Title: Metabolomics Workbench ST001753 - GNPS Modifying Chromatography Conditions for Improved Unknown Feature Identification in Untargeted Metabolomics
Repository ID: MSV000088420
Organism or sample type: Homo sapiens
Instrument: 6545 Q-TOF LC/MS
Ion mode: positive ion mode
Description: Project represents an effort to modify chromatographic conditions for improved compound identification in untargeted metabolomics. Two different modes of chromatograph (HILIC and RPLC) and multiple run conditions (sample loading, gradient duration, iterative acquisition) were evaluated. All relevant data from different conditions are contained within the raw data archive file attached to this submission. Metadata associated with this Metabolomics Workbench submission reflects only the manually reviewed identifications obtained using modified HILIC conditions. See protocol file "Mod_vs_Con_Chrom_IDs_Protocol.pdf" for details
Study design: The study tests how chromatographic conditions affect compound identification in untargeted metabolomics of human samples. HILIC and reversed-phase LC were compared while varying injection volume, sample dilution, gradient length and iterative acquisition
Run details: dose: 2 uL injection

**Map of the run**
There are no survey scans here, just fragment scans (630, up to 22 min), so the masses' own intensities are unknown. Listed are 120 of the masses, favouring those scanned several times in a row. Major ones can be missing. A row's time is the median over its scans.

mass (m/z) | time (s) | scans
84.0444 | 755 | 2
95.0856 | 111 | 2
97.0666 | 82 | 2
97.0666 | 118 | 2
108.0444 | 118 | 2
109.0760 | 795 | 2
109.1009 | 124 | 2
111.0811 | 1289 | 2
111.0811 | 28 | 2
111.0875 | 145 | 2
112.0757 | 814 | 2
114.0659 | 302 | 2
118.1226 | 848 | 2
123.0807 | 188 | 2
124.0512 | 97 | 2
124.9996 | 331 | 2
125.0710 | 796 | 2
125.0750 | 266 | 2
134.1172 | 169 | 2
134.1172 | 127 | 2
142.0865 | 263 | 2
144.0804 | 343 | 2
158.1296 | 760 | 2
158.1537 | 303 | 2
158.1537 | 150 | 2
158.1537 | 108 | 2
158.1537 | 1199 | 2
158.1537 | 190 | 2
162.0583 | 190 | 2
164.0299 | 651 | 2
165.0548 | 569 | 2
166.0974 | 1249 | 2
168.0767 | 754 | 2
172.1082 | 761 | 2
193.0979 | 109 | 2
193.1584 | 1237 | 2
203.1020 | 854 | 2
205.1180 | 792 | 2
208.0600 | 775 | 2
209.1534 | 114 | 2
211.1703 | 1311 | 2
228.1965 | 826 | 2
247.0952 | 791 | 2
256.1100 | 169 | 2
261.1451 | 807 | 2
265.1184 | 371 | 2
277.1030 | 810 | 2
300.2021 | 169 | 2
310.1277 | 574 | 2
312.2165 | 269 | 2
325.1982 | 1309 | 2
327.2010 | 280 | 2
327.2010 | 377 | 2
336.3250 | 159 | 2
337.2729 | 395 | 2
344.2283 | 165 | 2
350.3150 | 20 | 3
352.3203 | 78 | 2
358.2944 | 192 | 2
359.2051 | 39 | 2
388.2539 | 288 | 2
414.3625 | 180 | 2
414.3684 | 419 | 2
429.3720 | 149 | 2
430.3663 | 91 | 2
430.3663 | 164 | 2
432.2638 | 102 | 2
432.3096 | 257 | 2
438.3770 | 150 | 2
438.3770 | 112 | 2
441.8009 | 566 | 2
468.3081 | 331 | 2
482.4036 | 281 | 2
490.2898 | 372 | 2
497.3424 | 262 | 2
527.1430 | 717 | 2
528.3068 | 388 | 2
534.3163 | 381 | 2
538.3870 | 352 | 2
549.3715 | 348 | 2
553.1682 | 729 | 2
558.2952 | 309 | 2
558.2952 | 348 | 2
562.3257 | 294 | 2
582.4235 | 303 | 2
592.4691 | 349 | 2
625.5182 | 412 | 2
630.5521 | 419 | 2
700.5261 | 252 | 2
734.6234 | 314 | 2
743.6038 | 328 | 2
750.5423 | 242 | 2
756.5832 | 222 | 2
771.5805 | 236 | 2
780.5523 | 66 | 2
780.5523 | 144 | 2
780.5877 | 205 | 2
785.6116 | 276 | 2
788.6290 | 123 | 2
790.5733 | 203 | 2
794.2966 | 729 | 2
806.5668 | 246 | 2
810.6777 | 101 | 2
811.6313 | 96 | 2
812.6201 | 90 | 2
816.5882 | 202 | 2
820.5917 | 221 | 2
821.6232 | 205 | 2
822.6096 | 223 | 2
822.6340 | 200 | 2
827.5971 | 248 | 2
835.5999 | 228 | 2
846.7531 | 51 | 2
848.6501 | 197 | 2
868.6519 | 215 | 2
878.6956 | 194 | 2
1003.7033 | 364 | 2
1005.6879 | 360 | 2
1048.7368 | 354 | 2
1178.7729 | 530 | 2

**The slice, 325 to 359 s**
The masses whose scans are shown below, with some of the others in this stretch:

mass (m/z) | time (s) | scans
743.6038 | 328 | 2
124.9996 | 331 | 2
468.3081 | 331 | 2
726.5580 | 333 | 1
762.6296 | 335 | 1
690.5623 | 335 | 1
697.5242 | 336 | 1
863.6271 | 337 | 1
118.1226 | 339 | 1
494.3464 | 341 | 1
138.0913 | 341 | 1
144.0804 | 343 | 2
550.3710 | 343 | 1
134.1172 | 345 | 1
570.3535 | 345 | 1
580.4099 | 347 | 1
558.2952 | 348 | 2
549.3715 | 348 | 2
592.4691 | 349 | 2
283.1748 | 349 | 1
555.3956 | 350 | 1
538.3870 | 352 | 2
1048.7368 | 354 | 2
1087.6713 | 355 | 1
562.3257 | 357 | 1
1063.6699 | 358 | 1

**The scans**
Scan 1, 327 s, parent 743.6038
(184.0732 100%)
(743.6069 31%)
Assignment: SM 37:2;O2, C42H83N2O6P, [M+H]+; sphingomyelin by its class-specific fragments.
Assigned peaks: 184.0732 C5H15NO4P+; 743.6069 C42H84N2O6P+ (precursor)

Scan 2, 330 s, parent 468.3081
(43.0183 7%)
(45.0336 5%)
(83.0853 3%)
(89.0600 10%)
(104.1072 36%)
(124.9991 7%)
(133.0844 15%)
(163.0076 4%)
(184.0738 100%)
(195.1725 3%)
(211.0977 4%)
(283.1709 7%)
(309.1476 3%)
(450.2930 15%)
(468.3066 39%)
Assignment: lysophosphatidylcholine; LPC 14:0; C22H46NO7P; [M+H]+.
Assigned peaks: 43.0183 C2H3O+; 45.0336 C2H5O+; 89.0600 C4H9O2+; 104.1072 C5H14NO+; 124.9991 C2H6O4P+; 184.0738 C5H15NO4P+; 468.3066 C22H47NO7P+ (precursor)

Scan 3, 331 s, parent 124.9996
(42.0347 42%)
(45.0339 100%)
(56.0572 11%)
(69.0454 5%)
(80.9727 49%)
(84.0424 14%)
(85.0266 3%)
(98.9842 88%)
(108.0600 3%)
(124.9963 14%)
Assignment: Ion C2H6O4P+, likely [M+H]+ of C2H5O4P; structure open.
Possible structures (probability): O=P1(O)OCCO1 as [M+H]+, p=0.22; 2-Hydroxyethyl phosphate, O=P(O)(O)OCCO as [M+H-H2O]+, p=0.08; not listed, p=0.70
Assigned peaks: 45.0339 C2H5O+ (HPO3 lost); 80.9727 H2O3P+ (C2H4O lost); 98.9842 H4O4P+ (C2H2 lost)

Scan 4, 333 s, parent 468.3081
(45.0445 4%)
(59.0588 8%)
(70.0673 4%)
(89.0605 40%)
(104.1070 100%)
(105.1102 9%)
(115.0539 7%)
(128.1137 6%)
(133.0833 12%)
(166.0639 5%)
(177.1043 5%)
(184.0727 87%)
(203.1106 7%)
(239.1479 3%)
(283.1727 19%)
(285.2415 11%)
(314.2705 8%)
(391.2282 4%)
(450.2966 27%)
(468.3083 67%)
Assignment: Level 3: LPC 14:0 | C22H46NO7P | [M+H]+.
Assigned peaks: 89.0605 C4H9O2+; 104.1070 C5H14NO+; 115.0539 C9H7+; 166.0639 C12H8N+; 184.0727 C5H15NO4P+; 285.2415 C17H33O3+ (C5H14NO4P lost); 314.2705 C18H36NO3+ (C4H11O4P lost); 450.2966 C22H45NO6P+ (H2O lost); 468.3083 C22H47NO7P+ (precursor)

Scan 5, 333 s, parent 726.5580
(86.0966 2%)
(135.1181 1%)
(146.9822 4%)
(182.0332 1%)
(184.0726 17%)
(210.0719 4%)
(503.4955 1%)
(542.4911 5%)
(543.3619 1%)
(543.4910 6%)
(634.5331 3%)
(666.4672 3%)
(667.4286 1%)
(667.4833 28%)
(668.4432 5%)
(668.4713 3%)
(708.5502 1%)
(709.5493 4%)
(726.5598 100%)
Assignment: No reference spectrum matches. Formula: undetermined. Precursor loses C3H9N to 667.4833. Fragments with one fitting formula: 86.0966 C5H12N+.

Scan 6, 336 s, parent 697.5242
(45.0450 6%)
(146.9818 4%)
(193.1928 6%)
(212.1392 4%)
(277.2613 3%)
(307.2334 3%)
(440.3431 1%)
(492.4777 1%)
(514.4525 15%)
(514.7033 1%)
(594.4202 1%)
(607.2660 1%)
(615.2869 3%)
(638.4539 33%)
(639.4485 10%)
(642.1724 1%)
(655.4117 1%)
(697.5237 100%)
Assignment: Probably SM 32:1;O2, C37H75N2O6P, as [M+Na]+.
Assigned peaks: 146.9818 C2H5NaO4P+; 277.2613 C16H34N2Na+; 307.2334 C16H32N2NaO2+; 638.4539 C34H66NNaO6P+ (C3H9N lost); 639.4485 C33H65N2NaO6P+ (C4H10 lost); 697.5237 C37H75N2NaO6P+ (precursor)

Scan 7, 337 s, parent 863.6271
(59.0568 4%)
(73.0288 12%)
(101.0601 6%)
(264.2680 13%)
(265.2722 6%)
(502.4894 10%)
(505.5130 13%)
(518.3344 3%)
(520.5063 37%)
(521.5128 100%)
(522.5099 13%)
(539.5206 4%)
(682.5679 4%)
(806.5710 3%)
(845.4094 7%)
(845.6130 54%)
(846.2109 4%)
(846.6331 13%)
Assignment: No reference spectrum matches. Formula: undetermined. Precursor loses H2O to 845.6130. Fragments with one fitting formula: 73.0288 C3H5O2+.

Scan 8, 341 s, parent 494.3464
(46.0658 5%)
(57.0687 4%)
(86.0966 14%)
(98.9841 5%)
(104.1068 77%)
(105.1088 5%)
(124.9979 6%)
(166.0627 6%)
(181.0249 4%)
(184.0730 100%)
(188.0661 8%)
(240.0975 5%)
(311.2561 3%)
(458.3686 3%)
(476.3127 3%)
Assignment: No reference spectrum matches. Formula: undetermined. Fragments with one fitting formula: 104.1068 C5H14NO+, 86.0966 C5H12N+, 46.0658 C2H8N+.

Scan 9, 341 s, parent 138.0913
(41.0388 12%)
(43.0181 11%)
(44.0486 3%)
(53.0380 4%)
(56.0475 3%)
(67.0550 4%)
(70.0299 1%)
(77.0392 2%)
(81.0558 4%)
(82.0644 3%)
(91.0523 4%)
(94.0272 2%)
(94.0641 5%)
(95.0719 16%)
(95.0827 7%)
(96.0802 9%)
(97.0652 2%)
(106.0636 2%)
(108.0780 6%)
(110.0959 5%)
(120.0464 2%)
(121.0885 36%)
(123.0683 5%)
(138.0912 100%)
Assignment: Composition C8H12NO+; not identified further.
Possible structures (probability): 2,4,6-Trimethylpyridine 1-oxide, Cc1cc(C)[n+]([O-])c(C)c1 as [M+H]+, p=0.17; 1-hydroxy-3,4,5-trimethylpyridin-1-ium, Cc1c[n+](O)cc(C)c1C as [M]+, p=0.09; 1-hydroxy-2,3,4-trimethylpyridin-1-ium, Cc1cc[n+](O)c(C)c1C as [M]+, p=0.09; 1-hydroxy-2,3,6-trimethylpyridin-1-ium, Cc1ccc(C)[n+](O)c1C as [M]+, p=0.08; 2,4,5-trimethyl-1-oxidopyridin-1-ium, Cc1cc(C)[n+]([O-])cc1C as [M+H]+, p=0.04; not listed, p=0.53
Assigned peaks: 41.0388 C3H5+ (C5H7NO lost); 43.0181 C2H3O+ (C6H9N lost); 44.0486 C2H6N+ (C6H6O lost); 53.0380 C4H5+ (C4H7NO lost); 67.0550 C5H7+ (C3H5NO lost); 77.0392 C6H5+ (C2H7NO lost); 82.0644 C5H8N+ (C3H4O lost); 94.0641 C6H8N+ (C2H4O lost); 96.0802 C6H10N+ (C2H2O lost); 97.0652 C6H9O+ (C2H3N lost); 110.0959 C7H12N+ (CO lost); 121.0885 C8H11N+•; 123.0683 C7H9NO+•; 138.0912 C8H12NO+ (precursor)

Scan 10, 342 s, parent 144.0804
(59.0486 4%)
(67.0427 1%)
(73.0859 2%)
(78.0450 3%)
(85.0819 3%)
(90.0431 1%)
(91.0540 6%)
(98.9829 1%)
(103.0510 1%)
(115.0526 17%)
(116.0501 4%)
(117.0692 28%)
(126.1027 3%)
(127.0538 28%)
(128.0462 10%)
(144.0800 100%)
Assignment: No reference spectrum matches. Formula: undetermined. Precursor loses NH3 to 127.0538, HCN to 117.0692. Fragments with one fitting formula: 127.0538 C10H7+, 116.0501 C8H6N+, 91.0540 C7H7+.

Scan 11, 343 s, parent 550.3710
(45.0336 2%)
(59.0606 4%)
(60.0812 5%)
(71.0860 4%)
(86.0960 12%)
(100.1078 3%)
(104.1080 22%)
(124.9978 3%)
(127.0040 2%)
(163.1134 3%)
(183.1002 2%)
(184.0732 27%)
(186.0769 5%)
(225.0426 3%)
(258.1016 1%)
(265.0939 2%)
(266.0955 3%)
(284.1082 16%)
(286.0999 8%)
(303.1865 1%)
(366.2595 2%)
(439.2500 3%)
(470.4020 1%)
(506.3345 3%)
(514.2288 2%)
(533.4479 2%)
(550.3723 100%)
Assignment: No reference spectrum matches. Formula: undetermined. Fragments with one fitting formula: 104.1080 C5H14NO+, 86.0960 C5H12N+, 71.0860 C5H11+, 60.0812 C3H10N+, 59.0606 C2H7N2+, 45.0336 C2H5O+.

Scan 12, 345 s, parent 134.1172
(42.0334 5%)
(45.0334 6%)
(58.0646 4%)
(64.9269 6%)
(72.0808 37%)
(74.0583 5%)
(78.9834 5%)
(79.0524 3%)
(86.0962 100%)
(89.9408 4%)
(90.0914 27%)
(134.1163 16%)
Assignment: Ion C6H16NO2+, likely [M+H]+ of C6H15NO2; structure open. Likely class: Organonitrogen compounds.
Assigned peaks: 42.0334 C2H4N+; 45.0334 C2H5O+ (C4H11NO lost); 72.0808 C4H10N+ (C2H6O2 lost); 86.0962 C5H12N+ (CH4O2 lost); 90.0914 C4H12NO+ (C2H4O lost); 134.1163 C6H16NO2+ (precursor)

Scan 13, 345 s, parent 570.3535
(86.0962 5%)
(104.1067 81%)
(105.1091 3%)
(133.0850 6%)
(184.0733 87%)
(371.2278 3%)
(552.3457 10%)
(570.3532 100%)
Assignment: [M+H]+ of LPC 22:5, C30H52NO7P (rule-based lipid annotation). Double-bond position and branching are not determined.
Assigned peaks: 86.0962 C5H12N+; 104.1067 C5H14NO+; 184.0733 C5H15NO4P+; 552.3457 C30H51NO6P+ (H2O lost); 570.3532 C30H53NO7P+ (precursor)

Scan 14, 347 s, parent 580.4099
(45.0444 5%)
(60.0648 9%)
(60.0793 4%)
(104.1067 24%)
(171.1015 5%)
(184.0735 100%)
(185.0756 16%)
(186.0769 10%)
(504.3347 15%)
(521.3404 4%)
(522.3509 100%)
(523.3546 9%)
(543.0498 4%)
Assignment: Ion formula probably C28H59N3O7P+.
Assigned peaks: 104.1067 C5H14NO+; 171.1015 C9H15O3+; 184.0735 C5H15NO4P+; 522.3509 C26H53NO7P+ (C2H6N2 lost)

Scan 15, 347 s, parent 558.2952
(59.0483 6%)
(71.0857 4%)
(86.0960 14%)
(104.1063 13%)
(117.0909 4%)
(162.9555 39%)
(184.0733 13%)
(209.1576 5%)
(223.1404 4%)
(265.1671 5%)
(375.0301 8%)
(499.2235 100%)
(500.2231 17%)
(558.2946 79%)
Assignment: Probably LPC 18:2, C26H50NO7P, as [M+K]+.
Assigned peaks: 59.0483 C3H7O+; 71.0857 C5H11+; 86.0960 C5H12N+; 104.1063 C5H14NO+; 117.0909 C6H13O2+; 162.9555 C2H5KO4P+; 499.2235 C23H41KO7P+ (C3H9N lost); 558.2946 C26H50KNO7P+ (precursor)

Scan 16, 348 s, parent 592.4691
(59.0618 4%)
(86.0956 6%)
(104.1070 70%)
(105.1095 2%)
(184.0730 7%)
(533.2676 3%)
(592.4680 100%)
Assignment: [M+H]+ of LPC O-24:1, C32H66NO6P.
Assigned peaks: 86.0956 C5H12N+; 104.1070 C5H14NO+; 184.0730 C5H15NO4P+; 592.4680 C32H67NO6P+ (precursor)

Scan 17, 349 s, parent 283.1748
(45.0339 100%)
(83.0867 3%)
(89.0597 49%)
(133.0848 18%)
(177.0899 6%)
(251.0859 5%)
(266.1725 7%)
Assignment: [M+H]+ of C12H26O7: Hexaethylene glycol, OCCOCCOCCOCCOCCOCCO, or an isomer much like it. Likely class: Organooxygen compounds.
Possible structures for C12H26O7 [M+H]+ (probability): Hexaethylene glycol, OCCOCCOCCOCCOCCOCCO, p=0.47; not listed, p=0.53
Assigned peaks: 45.0339 C2H5O+; 89.0597 C4H9O2+ (C8H18O5 lost); 133.0848 C6H13O3+ (C6H14O4 lost)

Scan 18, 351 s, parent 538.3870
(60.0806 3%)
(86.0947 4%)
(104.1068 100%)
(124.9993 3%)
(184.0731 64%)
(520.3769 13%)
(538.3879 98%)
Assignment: Lipid: LPC 19:0 (C27H56NO7P, [M+H]+).
Assigned peaks: 104.1068 C5H14NO+; 184.0731 C5H15NO4P+; 520.3769 C27H55NO6P+ (H2O lost); 538.3879 C27H57NO7P+ (precursor)

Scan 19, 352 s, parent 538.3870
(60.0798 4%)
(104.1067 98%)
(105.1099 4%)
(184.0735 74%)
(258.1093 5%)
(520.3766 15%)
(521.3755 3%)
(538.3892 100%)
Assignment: lysophosphatidylcholine; LPC 19:0; C27H56NO7P; [M+H]+.
Assigned peaks: 104.1067 C5H14NO+; 184.0735 C5H15NO4P+; 258.1093 C8H21NO6P+; 520.3766 C27H55NO6P+ (H2O lost); 538.3892 C27H57NO7P+ (precursor)

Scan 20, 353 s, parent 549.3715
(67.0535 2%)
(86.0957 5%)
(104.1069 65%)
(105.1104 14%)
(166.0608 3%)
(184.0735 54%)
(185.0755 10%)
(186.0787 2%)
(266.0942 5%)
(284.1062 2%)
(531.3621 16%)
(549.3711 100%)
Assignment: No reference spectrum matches. Formula: undetermined. Precursor loses H2O to 531.3621. Fragments with one fitting formula: 104.1069 C5H14NO+, 86.0957 C5H12N+.

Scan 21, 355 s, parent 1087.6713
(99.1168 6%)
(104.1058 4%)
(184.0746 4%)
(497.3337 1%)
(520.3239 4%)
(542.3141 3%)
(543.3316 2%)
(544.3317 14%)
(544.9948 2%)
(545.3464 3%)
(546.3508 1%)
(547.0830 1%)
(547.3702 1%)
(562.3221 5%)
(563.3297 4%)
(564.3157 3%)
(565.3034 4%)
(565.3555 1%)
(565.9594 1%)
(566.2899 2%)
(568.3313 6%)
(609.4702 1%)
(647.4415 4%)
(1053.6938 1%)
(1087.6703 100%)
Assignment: Ion formula probably C56H101N2O14P2+. This ion alone may not settle the call.

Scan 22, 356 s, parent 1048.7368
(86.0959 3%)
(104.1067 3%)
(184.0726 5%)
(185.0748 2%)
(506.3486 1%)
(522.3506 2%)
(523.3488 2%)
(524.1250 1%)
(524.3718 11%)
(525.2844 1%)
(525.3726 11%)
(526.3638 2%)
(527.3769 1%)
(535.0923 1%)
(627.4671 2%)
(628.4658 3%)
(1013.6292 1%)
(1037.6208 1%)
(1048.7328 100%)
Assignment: Ion formula probably C52H109N2O14P2+. The selected precursor is its M+1 isotope peak.

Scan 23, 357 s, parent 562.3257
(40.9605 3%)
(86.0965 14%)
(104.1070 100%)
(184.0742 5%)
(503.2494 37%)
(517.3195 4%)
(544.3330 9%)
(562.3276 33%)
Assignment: Probably LPC 18:0, C26H54NO7P, as [M+K]+.
Assigned peaks: 86.0965 C5H12N+; 104.1070 C5H14NO+; 503.2494 C23H45KO7P+ (C3H9N lost); 562.3276 C26H54KNO7P+ (precursor)

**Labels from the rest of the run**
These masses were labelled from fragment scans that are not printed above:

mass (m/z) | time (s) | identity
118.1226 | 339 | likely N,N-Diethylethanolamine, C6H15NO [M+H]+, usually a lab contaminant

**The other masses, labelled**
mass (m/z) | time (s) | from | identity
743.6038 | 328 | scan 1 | SM 37:2;O2, C42H83N2O6P [M+H]+
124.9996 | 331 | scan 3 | probably C2H5O4P [M+H]+
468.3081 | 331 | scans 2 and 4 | LPC 14:0, C22H46NO7P [M+H]+
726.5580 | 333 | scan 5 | not assigned
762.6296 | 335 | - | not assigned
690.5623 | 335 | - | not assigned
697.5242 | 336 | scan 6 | likely SM 32:1;O2, C37H75N2O6P [M+Na]+
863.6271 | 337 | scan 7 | not assigned
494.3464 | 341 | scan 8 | not assigned
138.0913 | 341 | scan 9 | C8H12NO+
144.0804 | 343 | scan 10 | not assigned
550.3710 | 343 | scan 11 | not assigned
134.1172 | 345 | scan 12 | probably C6H15NO2 [M+H]+
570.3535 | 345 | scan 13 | LPC 22:5, C30H52NO7P [M+H]+
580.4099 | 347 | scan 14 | tentatively C28H59N3O7P+
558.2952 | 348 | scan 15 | likely LPC 18:2, C26H50NO7P [M+K]+
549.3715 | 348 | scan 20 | not assigned
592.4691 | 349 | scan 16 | LPC O-24:1, C32H66NO6P [M+H]+
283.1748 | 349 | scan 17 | Hexaethylene glycol or an isomer, C12H26O7 [M+H]+, usually a lab contaminant
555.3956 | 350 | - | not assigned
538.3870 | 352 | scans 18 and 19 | LPC 19:0, C27H56NO7P [M+H]+
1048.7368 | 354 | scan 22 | perhaps an isotope peak of C52H109N2O14P2+
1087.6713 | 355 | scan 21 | tentatively C56H101N2O14P2+
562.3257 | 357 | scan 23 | likely LPC 18:0, C26H54NO7P [M+K]+
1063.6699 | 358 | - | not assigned